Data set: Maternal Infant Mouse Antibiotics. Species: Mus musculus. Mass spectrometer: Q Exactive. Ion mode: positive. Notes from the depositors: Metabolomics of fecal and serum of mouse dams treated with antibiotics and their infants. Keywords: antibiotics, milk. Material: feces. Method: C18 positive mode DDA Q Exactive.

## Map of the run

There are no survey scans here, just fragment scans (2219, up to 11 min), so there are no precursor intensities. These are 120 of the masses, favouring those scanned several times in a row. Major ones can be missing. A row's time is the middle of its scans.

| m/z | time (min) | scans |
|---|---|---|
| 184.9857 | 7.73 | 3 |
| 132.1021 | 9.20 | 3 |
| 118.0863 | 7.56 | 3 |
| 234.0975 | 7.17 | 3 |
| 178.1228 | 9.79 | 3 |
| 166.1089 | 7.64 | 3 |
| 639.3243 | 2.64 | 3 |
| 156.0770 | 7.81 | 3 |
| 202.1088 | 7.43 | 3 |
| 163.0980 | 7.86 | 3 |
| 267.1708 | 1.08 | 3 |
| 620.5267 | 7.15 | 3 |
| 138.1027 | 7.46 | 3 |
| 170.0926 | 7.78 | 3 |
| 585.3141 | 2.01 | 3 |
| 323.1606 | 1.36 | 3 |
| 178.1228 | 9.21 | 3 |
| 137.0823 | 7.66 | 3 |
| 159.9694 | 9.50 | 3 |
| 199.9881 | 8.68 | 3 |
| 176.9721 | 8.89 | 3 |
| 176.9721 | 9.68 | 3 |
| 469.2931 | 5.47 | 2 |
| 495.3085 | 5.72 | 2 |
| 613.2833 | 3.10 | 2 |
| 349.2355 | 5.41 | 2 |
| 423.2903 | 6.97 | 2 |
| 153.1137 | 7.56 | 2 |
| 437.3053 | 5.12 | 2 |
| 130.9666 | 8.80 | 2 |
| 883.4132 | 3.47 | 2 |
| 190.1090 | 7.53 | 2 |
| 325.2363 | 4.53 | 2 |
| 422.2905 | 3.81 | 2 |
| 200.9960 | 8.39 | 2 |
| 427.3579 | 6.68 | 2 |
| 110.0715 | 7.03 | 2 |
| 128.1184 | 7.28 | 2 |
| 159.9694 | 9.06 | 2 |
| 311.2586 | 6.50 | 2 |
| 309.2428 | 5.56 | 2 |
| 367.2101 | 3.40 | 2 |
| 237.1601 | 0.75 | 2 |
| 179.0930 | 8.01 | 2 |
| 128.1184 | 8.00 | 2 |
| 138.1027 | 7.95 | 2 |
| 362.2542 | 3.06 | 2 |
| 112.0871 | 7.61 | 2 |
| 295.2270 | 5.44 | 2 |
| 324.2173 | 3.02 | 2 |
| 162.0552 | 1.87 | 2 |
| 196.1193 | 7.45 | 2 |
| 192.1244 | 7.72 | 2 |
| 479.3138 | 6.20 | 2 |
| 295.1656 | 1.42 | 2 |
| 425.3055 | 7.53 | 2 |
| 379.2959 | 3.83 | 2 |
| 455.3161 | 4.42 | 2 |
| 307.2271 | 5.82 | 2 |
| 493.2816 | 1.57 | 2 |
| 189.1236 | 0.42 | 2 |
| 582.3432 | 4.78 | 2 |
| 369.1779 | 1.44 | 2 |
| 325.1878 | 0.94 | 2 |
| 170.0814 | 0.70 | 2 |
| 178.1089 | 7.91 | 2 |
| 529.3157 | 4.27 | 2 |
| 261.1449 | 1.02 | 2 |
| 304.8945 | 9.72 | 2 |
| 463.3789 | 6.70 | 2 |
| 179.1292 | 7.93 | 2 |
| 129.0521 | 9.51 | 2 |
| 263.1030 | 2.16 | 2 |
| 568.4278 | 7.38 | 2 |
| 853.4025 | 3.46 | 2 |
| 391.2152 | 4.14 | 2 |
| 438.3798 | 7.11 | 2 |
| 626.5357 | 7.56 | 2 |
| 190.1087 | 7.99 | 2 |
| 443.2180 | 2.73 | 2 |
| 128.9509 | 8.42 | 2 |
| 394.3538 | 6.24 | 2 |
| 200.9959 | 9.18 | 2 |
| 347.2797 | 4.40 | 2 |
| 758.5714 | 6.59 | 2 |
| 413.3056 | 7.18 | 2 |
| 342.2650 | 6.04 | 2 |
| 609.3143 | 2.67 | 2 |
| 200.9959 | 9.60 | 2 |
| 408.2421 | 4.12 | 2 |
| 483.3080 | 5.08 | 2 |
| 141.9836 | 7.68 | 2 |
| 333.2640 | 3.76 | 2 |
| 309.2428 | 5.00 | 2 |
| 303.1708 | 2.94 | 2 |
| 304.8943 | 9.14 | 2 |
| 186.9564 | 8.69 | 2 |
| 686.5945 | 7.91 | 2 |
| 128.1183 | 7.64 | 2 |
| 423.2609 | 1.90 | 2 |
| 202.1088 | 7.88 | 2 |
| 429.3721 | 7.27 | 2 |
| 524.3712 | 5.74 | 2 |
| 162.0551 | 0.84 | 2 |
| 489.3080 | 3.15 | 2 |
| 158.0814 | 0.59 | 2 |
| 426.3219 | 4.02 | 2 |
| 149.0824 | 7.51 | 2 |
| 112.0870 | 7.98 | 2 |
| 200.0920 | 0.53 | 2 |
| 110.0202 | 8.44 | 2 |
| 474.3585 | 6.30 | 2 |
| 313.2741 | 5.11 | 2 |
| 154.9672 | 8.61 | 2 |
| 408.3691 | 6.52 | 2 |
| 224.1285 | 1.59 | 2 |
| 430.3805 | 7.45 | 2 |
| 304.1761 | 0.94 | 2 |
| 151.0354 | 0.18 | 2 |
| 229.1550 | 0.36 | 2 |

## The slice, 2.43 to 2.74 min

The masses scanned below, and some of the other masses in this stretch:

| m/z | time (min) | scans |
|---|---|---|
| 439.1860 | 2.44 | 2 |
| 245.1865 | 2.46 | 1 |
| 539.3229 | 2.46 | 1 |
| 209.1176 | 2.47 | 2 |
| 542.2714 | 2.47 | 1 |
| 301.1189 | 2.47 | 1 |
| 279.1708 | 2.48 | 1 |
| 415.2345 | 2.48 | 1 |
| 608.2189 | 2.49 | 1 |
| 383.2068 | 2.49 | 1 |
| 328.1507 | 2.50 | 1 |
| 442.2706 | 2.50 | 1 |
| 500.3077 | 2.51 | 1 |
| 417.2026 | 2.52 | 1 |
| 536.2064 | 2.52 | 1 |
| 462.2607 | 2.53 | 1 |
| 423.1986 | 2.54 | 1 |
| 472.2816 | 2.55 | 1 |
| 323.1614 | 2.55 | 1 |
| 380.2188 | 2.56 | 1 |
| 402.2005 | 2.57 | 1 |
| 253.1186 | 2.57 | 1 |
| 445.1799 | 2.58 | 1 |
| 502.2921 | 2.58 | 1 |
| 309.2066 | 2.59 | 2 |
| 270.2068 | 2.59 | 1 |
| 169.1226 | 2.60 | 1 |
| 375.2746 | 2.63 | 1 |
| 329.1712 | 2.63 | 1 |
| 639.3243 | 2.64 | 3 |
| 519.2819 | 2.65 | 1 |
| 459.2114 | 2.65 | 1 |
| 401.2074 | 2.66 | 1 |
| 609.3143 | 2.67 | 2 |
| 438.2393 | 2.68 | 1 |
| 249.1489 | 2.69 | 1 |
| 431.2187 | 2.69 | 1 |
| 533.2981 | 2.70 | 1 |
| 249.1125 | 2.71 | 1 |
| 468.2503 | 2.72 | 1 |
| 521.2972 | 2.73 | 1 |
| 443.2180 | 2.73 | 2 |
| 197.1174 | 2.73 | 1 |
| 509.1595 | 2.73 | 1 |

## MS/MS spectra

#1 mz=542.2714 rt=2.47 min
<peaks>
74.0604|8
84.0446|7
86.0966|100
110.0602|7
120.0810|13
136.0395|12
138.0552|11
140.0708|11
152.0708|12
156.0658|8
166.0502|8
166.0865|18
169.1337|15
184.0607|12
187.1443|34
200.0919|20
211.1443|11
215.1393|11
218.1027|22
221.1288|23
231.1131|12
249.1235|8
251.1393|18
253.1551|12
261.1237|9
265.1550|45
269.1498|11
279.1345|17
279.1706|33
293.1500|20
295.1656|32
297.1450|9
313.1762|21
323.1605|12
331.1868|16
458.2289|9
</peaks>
Ion C25H40N3O10+, likely [M+H]+ of C25H39N3O10; structure open. Confidence 0.93. Class: Carboxylic acids and derivatives.
Annotated peaks: 74.0604: C3H8NO+ | 84.0446: C4H6NO+ | 86.0966: C5H12N+ | 110.0602: C6H8NO+ | 120.0810: C8H10N+ | 136.0395: C7H6NO2+ | 138.0552: C7H8NO2+ | 140.0708: C7H10NO2+ | 152.0708: C8H10NO2+ | 156.0658: C7H10NO3+ | 166.0502: C8H8NO3+ | 166.0865: C9H12NO2+ | 169.1337: C9H17N2O+ | 184.0607: C8H10NO4+ | 187.1443: C9H19N2O2+ | 200.0919: C9H14NO4+ | 211.1443: C11H19N2O2+ | 215.1393: C10H19N2O3+ | 218.1027: C9H16NO5+ | 221.1288: C12H17N2O2+ | 231.1131: C13H15N2O2+ | 249.1235: C13H17N2O3+ | 251.1393: C13H19N2O3+ | 253.1551: C13H21N2O3+ | 261.1237: C14H17N2O3+ | 265.1550: C14H21N2O3+ | 269.1498: C13H21N2O4+ | 279.1345: C14H19N2O4+ | 279.1706: C15H23N2O3+ | 293.1500: C15H21N2O4+ | 295.1656: C15H23N2O4+ | 297.1450: C14H21N2O5+ | 313.1762: C15H25N2O5+ | 323.1605: C16H23N2O5+ | 331.1868: C15H27N2O6+ | 458.2289: C24H32N3O6+
Candidates for C25H39N3O10 [M+H]+, with the chance of each: CC(C)CC(NC(=O)C(NCC(=O)C(O)C(O)C(O)CO)C(C)O)C(=O)NC(Cc1ccccc1)C(=O)O (in silico): 0.16 | CCC(C)C(NC(=O)C(NCC(=O)C(O)C(O)C(O)CO)C(C)O)C(=O)NC(Cc1ccccc1)C(=O)O (in silico): 0.03 | not listed: 0.81

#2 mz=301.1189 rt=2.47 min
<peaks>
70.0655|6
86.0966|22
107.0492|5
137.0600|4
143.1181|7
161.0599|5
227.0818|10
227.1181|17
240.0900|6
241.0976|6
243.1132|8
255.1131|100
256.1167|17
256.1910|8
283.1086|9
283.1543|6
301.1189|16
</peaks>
Ion C16H17N2O4+, likely [M+H]+ of C16H16N2O4; structure open. Confidence 0.88.
Annotated peaks: 70.0655: C4H8N+ | 107.0492: C7H7O+ | 137.0600: C8H9O2+ | 161.0599: C10H9O2+ | 227.0818: C13H11N2O2+ (loss of C3H6O2) | 227.1181: C14H15N2O+ (loss of C2H2O3) | 241.0976: C14H13N2O2+ (loss of C2H4O2) | 243.1132: C14H15N2O2+ (loss of C2H2O2) | 255.1131: C15H15N2O2+ (loss of CH2O2) | 283.1086: C16H15N2O3+ (loss of H2O) | 301.1189: C16H17N2O4+ precursor

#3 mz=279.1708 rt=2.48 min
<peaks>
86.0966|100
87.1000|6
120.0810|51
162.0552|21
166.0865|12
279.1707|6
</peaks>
The ion is C15H23N2O3+. Confidence 1.00. Class: Carboxylic acids and derivatives.
Annotated peaks: 86.0966: C5H12N+ | 120.0810: C8H10N+ | 162.0552: C9H8NO2+ | 166.0865: C9H12NO2+ | 279.1707: C15H23N2O3+ precursor

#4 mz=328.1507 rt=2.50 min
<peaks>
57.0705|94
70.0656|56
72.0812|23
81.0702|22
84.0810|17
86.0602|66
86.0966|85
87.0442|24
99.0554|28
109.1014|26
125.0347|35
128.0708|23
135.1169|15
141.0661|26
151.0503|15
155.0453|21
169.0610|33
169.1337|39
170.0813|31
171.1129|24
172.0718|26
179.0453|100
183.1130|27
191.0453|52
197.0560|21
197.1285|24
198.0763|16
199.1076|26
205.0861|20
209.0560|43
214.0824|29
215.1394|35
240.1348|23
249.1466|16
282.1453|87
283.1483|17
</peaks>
Tentative composition C14H22N3O6+. Confidence 0.69.
Annotated peaks: 57.0705: C4H9+ | 70.0656: C4H8N+ | 72.0812: C4H10N+ | 81.0702: C6H9+ | 84.0810: C5H10N+ | 86.0602: C4H8NO+ | 86.0966: C5H12N+ | 87.0442: C4H7O2+ | 99.0554: C4H7N2O+ | 109.1014: C8H13+ | 125.0347: C5H5N2O2+ | 128.0708: C6H10NO2+ | 135.1169: C10H15+ | 141.0661: C6H9N2O2+ | 151.0503: C7H7N2O2+ | 155.0453: C6H7N2O3+ | 169.0610: C7H9N2O3+ | 169.1337: C9H17N2O+ | 170.0813: C8H12NO3+ | 171.1129: C8H15N2O2+ | 172.0718: C6H10N3O3+ | 179.0453: C8H7N2O3+ | 183.1130: C9H15N2O2+ | 197.0560: C8H9N2O4+ | 197.1285: C10H17N2O2+ | 198.0763: C9H12NO4+ | 199.1076: C9H15N2O3+ | 205.0861: C12H13O3+ | 209.0560: C9H9N2O4+ | 214.0824: C8H12N3O4+ | 215.1394: C10H19N2O3+ | 240.1348: C11H18N3O3+ (loss of C3H4O3) | 249.1466: C13H19N3O2+• | 282.1453: C13H20N3O4+ (loss of CH2O2)

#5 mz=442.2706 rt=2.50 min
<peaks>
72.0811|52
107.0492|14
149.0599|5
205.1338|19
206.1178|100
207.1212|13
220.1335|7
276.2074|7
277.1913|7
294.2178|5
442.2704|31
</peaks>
Ion C25H36N3O4+, likely [M+H]+ of C25H35N3O4; structure open. Confidence 0.96. Class: Phenols.
Annotated peaks: 72.0811: C4H10N+ | 107.0492: C7H7O+ | 149.0599: C9H9O2+ | 205.1338: C12H17N2O+ | 206.1178: C12H16NO2+ | 220.1335: C13H18NO2+ | 276.2074: C16H26N3O+ | 277.1913: C16H25N2O2+ | 294.2178: C16H28N3O2+ | 442.2704: C25H36N3O4+ precursor
Candidates for C25H35N3O4 [M+H]+, with the chance of each: NCCCCN(CCCNC(=O)CCc1ccc(O)cc1)C(=O)CCc1ccc(O)cc1 (in silico): 0.17 | O=C(CCc1ccc(O)cc1)NCCCCNCCCNC(=O)CCc1ccc(O)cc1 (in silico): 0.03 | not listed: 0.80

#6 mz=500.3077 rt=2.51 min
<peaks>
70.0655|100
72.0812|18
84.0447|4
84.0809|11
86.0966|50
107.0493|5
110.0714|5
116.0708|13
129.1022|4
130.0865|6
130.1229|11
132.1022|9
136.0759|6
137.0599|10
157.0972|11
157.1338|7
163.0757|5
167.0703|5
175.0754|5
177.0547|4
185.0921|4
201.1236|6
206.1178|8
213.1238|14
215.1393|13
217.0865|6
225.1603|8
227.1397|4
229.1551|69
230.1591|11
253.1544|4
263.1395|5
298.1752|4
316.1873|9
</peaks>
Ion C23H42N5O7+, likely [M+H]+ of C23H41N5O7; structure open. Confidence 0.95. Class: Polypeptides.
Annotated peaks: 70.0655: C4H8N+ | 72.0812: C4H10N+ | 84.0447: C4H6NO+ | 84.0809: C5H10N+ | 86.0966: C5H12N+ | 107.0493: C7H7O+ | 110.0714: C5H8N3+ | 116.0708: C5H10NO2+ | 129.1022: C6H13N2O+ | 130.0865: C6H12NO2+ | 130.1229: C7H16NO+ | 132.1022: C6H14NO2+ | 136.0759: C8H10NO+ | 137.0599: C8H9O2+ | 157.0972: C7H13N2O2+ | 157.1338: C8H17N2O+ | 163.0757: C10H11O2+ | 167.0703: C9H11O3+ | 175.0754: C11H11O2+ | 177.0547: C10H9O3+ | 185.0921: C8H13N2O3+ | 201.1236: C9H17N2O3+ | 206.1178: C12H16NO2+ | 213.1238: C10H17N2O3+ | 215.1393: C10H19N2O3+ | 217.0865: C13H13O3+ | 225.1603: C12H21N2O2+ | 227.1397: C11H19N2O3+ | 229.1551: C11H21N2O3+ | 253.1544: C13H21N2O3+ | 263.1395: C14H19N2O3+ | 316.1873: C14H26N3O5+

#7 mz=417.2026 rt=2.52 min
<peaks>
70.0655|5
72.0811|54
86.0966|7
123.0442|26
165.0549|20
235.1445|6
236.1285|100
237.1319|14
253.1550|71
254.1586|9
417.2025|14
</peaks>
Ion C22H29N2O6+, likely [M+H]+ of C22H28N2O6; structure open. Confidence 0.98. Class: Phenols.
Annotated peaks: 70.0655: C4H8N+ | 72.0811: C4H10N+ | 86.0966: C5H12N+ | 123.0442: C7H7O2+ | 165.0549: C9H9O3+ | 235.1445: C13H19N2O2+ | 236.1285: C13H18NO3+ | 253.1550: C13H21N2O3+ | 417.2025: C22H29N2O6+ precursor
Candidates for C22H28N2O6 [M+H]+, with the chance of each: O=C(CCc1ccc(O)c(O)c1)NCCCCNC(=O)CCc1ccc(O)c(O)c1 (in silico): 0.20 | O=C(CCc1ccc(O)cc1O)NCCCCNC(=O)CCc1ccc(O)cc1O: 0.04 | not listed: 0.76

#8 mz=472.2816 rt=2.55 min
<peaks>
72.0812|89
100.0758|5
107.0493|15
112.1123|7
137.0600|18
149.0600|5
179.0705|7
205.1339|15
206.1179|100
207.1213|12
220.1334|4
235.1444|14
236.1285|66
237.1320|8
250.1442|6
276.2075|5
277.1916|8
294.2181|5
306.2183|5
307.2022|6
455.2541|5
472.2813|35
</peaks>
Ion C26H38N3O5+, likely [M+H]+ of C26H37N3O5; structure open. Confidence 0.94. Class: Phenols.
Annotated peaks: 72.0812: C4H10N+ | 100.0758: C5H10NO+ | 107.0493: C7H7O+ | 112.1123: C7H14N+ | 137.0600: C8H9O2+ | 149.0600: C9H9O2+ | 179.0705: C10H11O3+ | 205.1339: C12H17N2O+ | 206.1179: C12H16NO2+ | 220.1334: C13H18NO2+ | 235.1444: C13H19N2O2+ | 236.1285: C13H18NO3+ | 250.1442: C14H20NO3+ | 276.2075: C16H26N3O+ | 277.1916: C16H25N2O2+ | 294.2181: C16H28N3O2+ | 306.2183: C17H28N3O2+ | 307.2022: C17H27N2O3+ | 455.2541: C26H35N2O5+ (loss of NH3) | 472.2813: C26H38N3O5+ precursor
Candidates for C26H37N3O5 [M+H]+, with the chance of each: COc1cc(CCC(=O)NCCCN(CCCCN)C(=O)CCc2ccc(O)cc2)ccc1O (in silico): 0.12 | COc1cc(CCC(=O)N(CCCCN)CCCNC(=O)CCc2ccc(O)cc2)ccc1O (in silico): 0.05 | not listed: 0.83

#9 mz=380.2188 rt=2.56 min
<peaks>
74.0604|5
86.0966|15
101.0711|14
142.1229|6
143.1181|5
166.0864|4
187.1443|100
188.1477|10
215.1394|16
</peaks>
Ion C19H30N3O5+, likely [M+H]+ of C19H29N3O5; structure open. Confidence 1.00. Class: Polypeptides.
Annotated peaks: 74.0604: C3H8NO+ | 86.0966: C5H12N+ | 101.0711: C4H9N2O+ | 142.1229: C8H16NO+ | 143.1181: C7H15N2O+ | 166.0864: C9H12NO2+ | 187.1443: C9H19N2O2+ | 215.1394: C10H19N2O3+
Candidates for C19H29N3O5 [M+H]+, with the chance of each: Thr-Ile-Phe, CCC(C)C(NC(=O)C(N)C(C)O)C(=O)NC(Cc1ccccc1)C(=O)O: 0.44 | Thr-Leu-Phe, CC(C)CC(NC(=O)C(N)C(C)O)C(=O)NC(Cc1ccccc1)C(=O)O: 0.07 | not listed: 0.49

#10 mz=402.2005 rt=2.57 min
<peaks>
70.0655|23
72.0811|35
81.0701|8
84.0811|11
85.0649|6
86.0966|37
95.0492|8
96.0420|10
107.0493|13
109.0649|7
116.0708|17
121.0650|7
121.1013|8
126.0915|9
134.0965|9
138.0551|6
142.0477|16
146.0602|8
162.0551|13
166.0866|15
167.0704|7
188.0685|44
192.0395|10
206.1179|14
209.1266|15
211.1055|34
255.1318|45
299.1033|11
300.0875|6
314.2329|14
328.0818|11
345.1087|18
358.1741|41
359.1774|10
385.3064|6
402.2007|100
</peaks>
Appears at about the same time as scan 9, and the two masses fit one molecule, C19H29N3O5, as [M+H]+ there and [M+Na]+ here. [M+Na]+ of C19H29N3O5; a weak lead is Ile-Thr-Phe, CCC(C)C(N)C(=O)NC(C(=O)NC(Cc1ccccc1)C(=O)O)C(C)O or something close to it. Confidence 0.52.
Annotated peaks: 70.0655: C4H8N+ | 72.0811: C4H10N+ | 81.0701: C6H9+ | 84.0811: C5H10N+ | 85.0649: C5H9O+ | 86.0966: C5H12N+ | 95.0492: C6H7O+ | 96.0420: C3H7NNaO+ | 107.0493: C7H7O+ | 109.0649: C7H9O+ | 116.0708: C5H10NO2+ | 121.0650: C8H9O+ | 126.0915: C7H12NO+ | 134.0965: C9H12N+ | 138.0551: C7H8NO2+ | 142.0477: C4H9NNaO3+ | 146.0602: C9H8NO+ | 162.0551: C9H8NO2+ | 166.0866: C9H12NO2+ | 167.0704: C9H11O3+ | 188.0685: C9H11NNaO2+ | 192.0395: C8H9NaO4+• | 206.1179: C12H16NO2+ | 209.1266: C9H18N2NaO2+ | 211.1055: C8H16N2NaO3+ | 255.1318: C10H20N2NaO4+ | 358.1741: C17H25N3NaO4+ (loss of C2H4O) | 402.2007: C19H29N3NaO5+ precursor

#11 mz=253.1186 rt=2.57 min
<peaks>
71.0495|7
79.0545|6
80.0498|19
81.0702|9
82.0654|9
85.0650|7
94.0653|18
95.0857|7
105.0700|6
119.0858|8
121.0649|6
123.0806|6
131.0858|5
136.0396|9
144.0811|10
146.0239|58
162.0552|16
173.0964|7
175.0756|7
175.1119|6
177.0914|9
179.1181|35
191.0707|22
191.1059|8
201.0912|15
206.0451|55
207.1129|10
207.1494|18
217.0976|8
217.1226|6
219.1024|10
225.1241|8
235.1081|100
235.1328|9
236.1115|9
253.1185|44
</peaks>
Ion C12H17N2O4+, likely [M+H]+ of C12H16N2O4; structure open. Confidence 0.75.
Annotated peaks: 71.0495: C4H7O+ | 79.0545: C6H7+ | 80.0498: C5H6N+ | 81.0702: C6H9+ | 82.0654: C5H8N+ | 85.0650: C5H9O+ | 94.0653: C6H8N+ | 95.0857: C7H11+ | 105.0700: C8H9+ | 119.0858: C9H11+ | 121.0649: C8H9O+ | 123.0806: C8H11O+ | 131.0858: C10H11+ | 136.0396: C7H6NO2+ | 144.0811: C10H10N+ | 162.0552: C9H8NO2+ (loss of C3H9NO2) | 175.0756: C11H11O2+ (loss of CH6N2O2) | 177.0914: C11H13O2+ (loss of CH4N2O2) | 179.1181: C10H15N2O+ (loss of C2H2O3) | 191.0707: C11H11O3+ (loss of CH6N2O) | 207.1129: C11H15N2O2+ (loss of CH2O2) | 217.0976: C12H13N2O2+ (loss of 2 H2O) | 225.1241: C11H17N2O3+ (loss of CO) | 235.1081: C12H15N2O3+ (loss of H2O) | 253.1185: C12H17N2O4+ precursor

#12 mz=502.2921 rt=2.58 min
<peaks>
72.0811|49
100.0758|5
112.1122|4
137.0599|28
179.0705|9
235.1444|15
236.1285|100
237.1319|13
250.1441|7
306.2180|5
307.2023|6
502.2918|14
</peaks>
Ion C27H40N3O6+, likely [M+H]+ of C27H39N3O6; structure open. Confidence 0.97. Class: Phenols.
Annotated peaks: 72.0811: C4H10N+ | 100.0758: C5H10NO+ | 112.1122: C7H14N+ | 137.0599: C8H9O2+ | 179.0705: C10H11O3+ | 235.1444: C13H19N2O2+ | 236.1285: C13H18NO3+ | 250.1441: C14H20NO3+ | 306.2180: C17H28N3O2+ | 307.2023: C17H27N2O3+ | 502.2918: C27H40N3O6+ precursor
Candidates for C27H39N3O6 [M+H]+, with the chance of each: COc1cc(CCC(=O)NCCCCNCCCNC(=O)CCc2ccc(O)c(OC)c2)ccc1O (in silico): 0.16 | COc1ccc(CCC(=O)NCCCCNCCCNC(=O)CCc2ccc(OC)c(O)c2)cc1O (in silico): 0.03 | not listed: 0.81

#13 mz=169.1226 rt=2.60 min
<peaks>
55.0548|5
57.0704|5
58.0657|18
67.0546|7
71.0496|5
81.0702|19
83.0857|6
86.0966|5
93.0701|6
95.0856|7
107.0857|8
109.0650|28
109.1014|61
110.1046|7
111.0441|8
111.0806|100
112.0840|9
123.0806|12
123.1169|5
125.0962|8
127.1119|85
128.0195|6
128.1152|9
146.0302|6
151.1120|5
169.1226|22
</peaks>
The ion is C10H17O2+. Confidence 1.00.
Annotated peaks: 55.0548: C4H7+ | 57.0704: C4H9+ | 67.0546: C5H7+ | 71.0496: C4H7O+ (loss of C6H10O) | 81.0702: C6H9+ (loss of C4H8O2) | 83.0857: C6H11+ (loss of C4H6O2) | 93.0701: C7H9+ (loss of C3H8O2) | 95.0856: C7H11+ (loss of C3H6O2) | 107.0857: C8H11+ (loss of C2H6O2) | 109.0650: C7H9O+ (loss of C3H8O) | 109.1014: C8H13+ (loss of C2H4O2) | 111.0441: C6H7O2+ (loss of C4H10) | 111.0806: C7H11O+ (loss of C3H6O) | 123.0806: C8H11O+ (loss of C2H6O) | 123.1169: C9H15+ (loss of CH2O2) | 125.0962: C8H13O+ (loss of C2H4O) | 127.1119: C8H15O+ (loss of C2H2O) | 151.1120: C10H15O+ (loss of H2O) | 169.1226: C10H17O2+ precursor

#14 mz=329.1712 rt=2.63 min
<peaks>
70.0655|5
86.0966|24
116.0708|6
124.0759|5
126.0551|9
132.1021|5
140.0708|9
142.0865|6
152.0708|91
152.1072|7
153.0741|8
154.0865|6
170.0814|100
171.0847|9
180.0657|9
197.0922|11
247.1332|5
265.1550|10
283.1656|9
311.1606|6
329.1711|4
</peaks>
Ion C15H25N2O6+, likely [M+H]+ of C15H24N2O6; structure open. Confidence 0.88. Class: Carboxylic acids and derivatives.
Annotated peaks: 70.0655: C4H8N+ | 86.0966: C5H12N+ | 116.0708: C5H10NO2+ | 124.0759: C7H10NO+ | 126.0551: C6H8NO2+ | 132.1021: C6H14NO2+ | 140.0708: C7H10NO2+ | 142.0865: C7H12NO2+ | 152.0708: C8H10NO2+ | 152.1072: C9H14NO+ | 154.0865: C8H12NO2+ | 170.0814: C8H12NO3+ | 180.0657: C9H10NO3+ | 197.0922: C9H13N2O3+ | 265.1550: C14H21N2O3+ (loss of CH2O2 + H2O) | 283.1656: C14H23N2O4+ (loss of CH2O2) | 311.1606: C15H23N2O5+ (loss of H2O) | 329.1711: C15H25N2O6+ precursor

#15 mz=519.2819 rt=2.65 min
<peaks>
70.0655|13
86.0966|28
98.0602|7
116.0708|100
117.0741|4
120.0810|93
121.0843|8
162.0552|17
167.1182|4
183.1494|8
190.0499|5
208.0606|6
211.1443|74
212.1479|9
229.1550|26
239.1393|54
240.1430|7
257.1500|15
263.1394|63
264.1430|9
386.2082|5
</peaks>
Ion C26H39N4O7+, likely [M+H]+ of C26H38N4O7; structure open. Confidence 0.95. Class: Carboxylic acids and derivatives.
Annotated peaks: 70.0655: C4H8N+ | 86.0966: C5H12N+ | 98.0602: C5H8NO+ | 116.0708: C5H10NO2+ | 120.0810: C8H10N+ | 162.0552: C9H8NO2+ | 167.1182: C9H15N2O+ | 183.1494: C10H19N2O+ | 190.0499: C10H8NO3+ | 208.0606: C10H10NO4+ | 211.1443: C11H19N2O2+ | 229.1550: C11H21N2O3+ | 239.1393: C12H19N2O3+ | 257.1500: C12H21N2O4+ | 263.1394: C14H19N2O3+ | 386.2082: C21H28N3O4+

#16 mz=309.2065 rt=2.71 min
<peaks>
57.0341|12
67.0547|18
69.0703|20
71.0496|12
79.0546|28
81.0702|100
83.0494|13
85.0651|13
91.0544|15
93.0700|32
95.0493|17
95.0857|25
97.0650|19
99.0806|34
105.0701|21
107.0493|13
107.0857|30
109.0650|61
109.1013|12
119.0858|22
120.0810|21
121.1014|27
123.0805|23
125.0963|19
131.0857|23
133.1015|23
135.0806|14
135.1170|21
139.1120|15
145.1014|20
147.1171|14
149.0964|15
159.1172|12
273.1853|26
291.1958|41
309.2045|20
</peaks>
Level 4: C18H29O4+.
Annotated peaks: 57.0341: C3H5O+ | 67.0547: C5H7+ | 69.0703: C5H9+ | 71.0496: C4H7O+ | 79.0546: C6H7+ | 81.0702: C6H9+ | 83.0494: C5H7O+ | 85.0651: C5H9O+ | 91.0544: C7H7+ | 93.0700: C7H9+ | 95.0493: C6H7O+ | 95.0857: C7H11+ | 97.0650: C6H9O+ | 99.0806: C6H11O+ | 105.0701: C8H9+ | 107.0493: C7H7O+ | 107.0857: C8H11+ | 109.0650: C7H9O+ | 109.1013: C8H13+ | 119.0858: C9H11+ | 123.0805: C8H11O+ | 125.0963: C8H13O+ | 131.0857: C10H11+ | 133.1015: C10H13+ | 135.0806: C9H11O+ | 135.1170: C10H15+ | 139.1120: C9H15O+ | 145.1014: C11H13+ | 147.1171: C11H15+ | 149.0964: C10H13O+ | 159.1172: C12H15+ | 273.1853: C18H25O2+ (loss of 2 H2O) | 291.1958: C18H27O3+ (loss of H2O) | 309.2045: C18H29O4+ precursor

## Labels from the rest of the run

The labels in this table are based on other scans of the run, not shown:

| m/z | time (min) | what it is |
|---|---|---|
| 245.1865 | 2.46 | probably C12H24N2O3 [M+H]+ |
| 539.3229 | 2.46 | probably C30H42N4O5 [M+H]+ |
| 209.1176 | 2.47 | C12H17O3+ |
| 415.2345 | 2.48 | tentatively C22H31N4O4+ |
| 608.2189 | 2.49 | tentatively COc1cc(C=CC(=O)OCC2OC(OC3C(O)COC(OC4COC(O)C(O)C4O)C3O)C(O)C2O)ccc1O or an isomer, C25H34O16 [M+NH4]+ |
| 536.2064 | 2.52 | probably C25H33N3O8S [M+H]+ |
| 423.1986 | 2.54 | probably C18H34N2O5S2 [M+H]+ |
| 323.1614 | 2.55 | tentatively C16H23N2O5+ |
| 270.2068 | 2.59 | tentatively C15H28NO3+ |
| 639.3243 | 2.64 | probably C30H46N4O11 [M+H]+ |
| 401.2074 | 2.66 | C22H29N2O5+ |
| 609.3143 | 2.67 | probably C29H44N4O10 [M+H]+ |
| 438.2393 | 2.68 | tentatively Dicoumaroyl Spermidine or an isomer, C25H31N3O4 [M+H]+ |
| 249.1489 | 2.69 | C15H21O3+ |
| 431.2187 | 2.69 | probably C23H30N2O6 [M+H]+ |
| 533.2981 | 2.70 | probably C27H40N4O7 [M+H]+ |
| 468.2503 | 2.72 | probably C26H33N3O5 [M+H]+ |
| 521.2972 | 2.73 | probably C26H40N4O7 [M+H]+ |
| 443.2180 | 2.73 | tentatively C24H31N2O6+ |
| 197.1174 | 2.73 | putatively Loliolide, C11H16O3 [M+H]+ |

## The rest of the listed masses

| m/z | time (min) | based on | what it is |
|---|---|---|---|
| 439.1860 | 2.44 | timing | probably [M+Na]+ of the molecule that gives 417.2026 (C22H28N2O6) |
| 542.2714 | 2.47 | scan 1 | probably C25H39N3O10 [M+H]+ |
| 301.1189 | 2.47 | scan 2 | probably C16H16N2O4 [M+H]+ |
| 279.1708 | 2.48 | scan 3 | C15H23N2O3+ |
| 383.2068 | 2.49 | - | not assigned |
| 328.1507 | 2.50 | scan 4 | tentatively C14H22N3O6+ |
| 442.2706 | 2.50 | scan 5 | probably C25H35N3O4 [M+H]+ |
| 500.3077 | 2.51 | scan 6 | probably C23H41N5O7 [M+H]+ |
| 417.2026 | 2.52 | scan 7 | probably C22H28N2O6 [M+H]+ |
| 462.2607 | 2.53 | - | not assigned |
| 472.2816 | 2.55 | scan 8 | probably C26H37N3O5 [M+H]+ |
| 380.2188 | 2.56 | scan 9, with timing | probably [M+H]+ of the molecule that gives 402.2005 (tentatively Ile-Thr-Phe or an isomer) |
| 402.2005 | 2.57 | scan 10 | tentatively Ile-Thr-Phe or an isomer, C19H29N3O5 [M+Na]+ |
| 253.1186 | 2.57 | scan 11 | probably C12H16N2O4 [M+H]+ |
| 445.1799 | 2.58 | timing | probably [M+Na]+ of the molecule that gives 423.1986 (C18H34N2O5S2) |
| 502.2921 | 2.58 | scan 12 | probably C27H39N3O6 [M+H]+ |
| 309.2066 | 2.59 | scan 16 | C18H29O4+ |
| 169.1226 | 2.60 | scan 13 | C10H17O2+ |
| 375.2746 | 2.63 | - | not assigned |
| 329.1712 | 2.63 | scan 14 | probably C15H24N2O6 [M+H]+ |
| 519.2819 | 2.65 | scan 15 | probably C26H38N4O7 [M+H]+ |
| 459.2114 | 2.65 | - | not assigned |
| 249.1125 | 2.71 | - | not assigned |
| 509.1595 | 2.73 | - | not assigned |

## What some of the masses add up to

- At 2.52 min, 2 masses probably come from one molecule, C22H28N2O6: 417.2026 [M+H]+ and 439.1860 [M+Na]+.
- At 2.54 min, 2 masses probably come from one molecule, C18H34N2O5S2: 423.1986 [M+H]+ and 445.1799 [M+Na]+.
- At 2.57 min, 2 masses probably come from one molecule, tentatively Ile-Thr-Phe or an isomer (C19H29N3O5): 402.2005 [M+Na]+ and 380.2188 [M+H]+.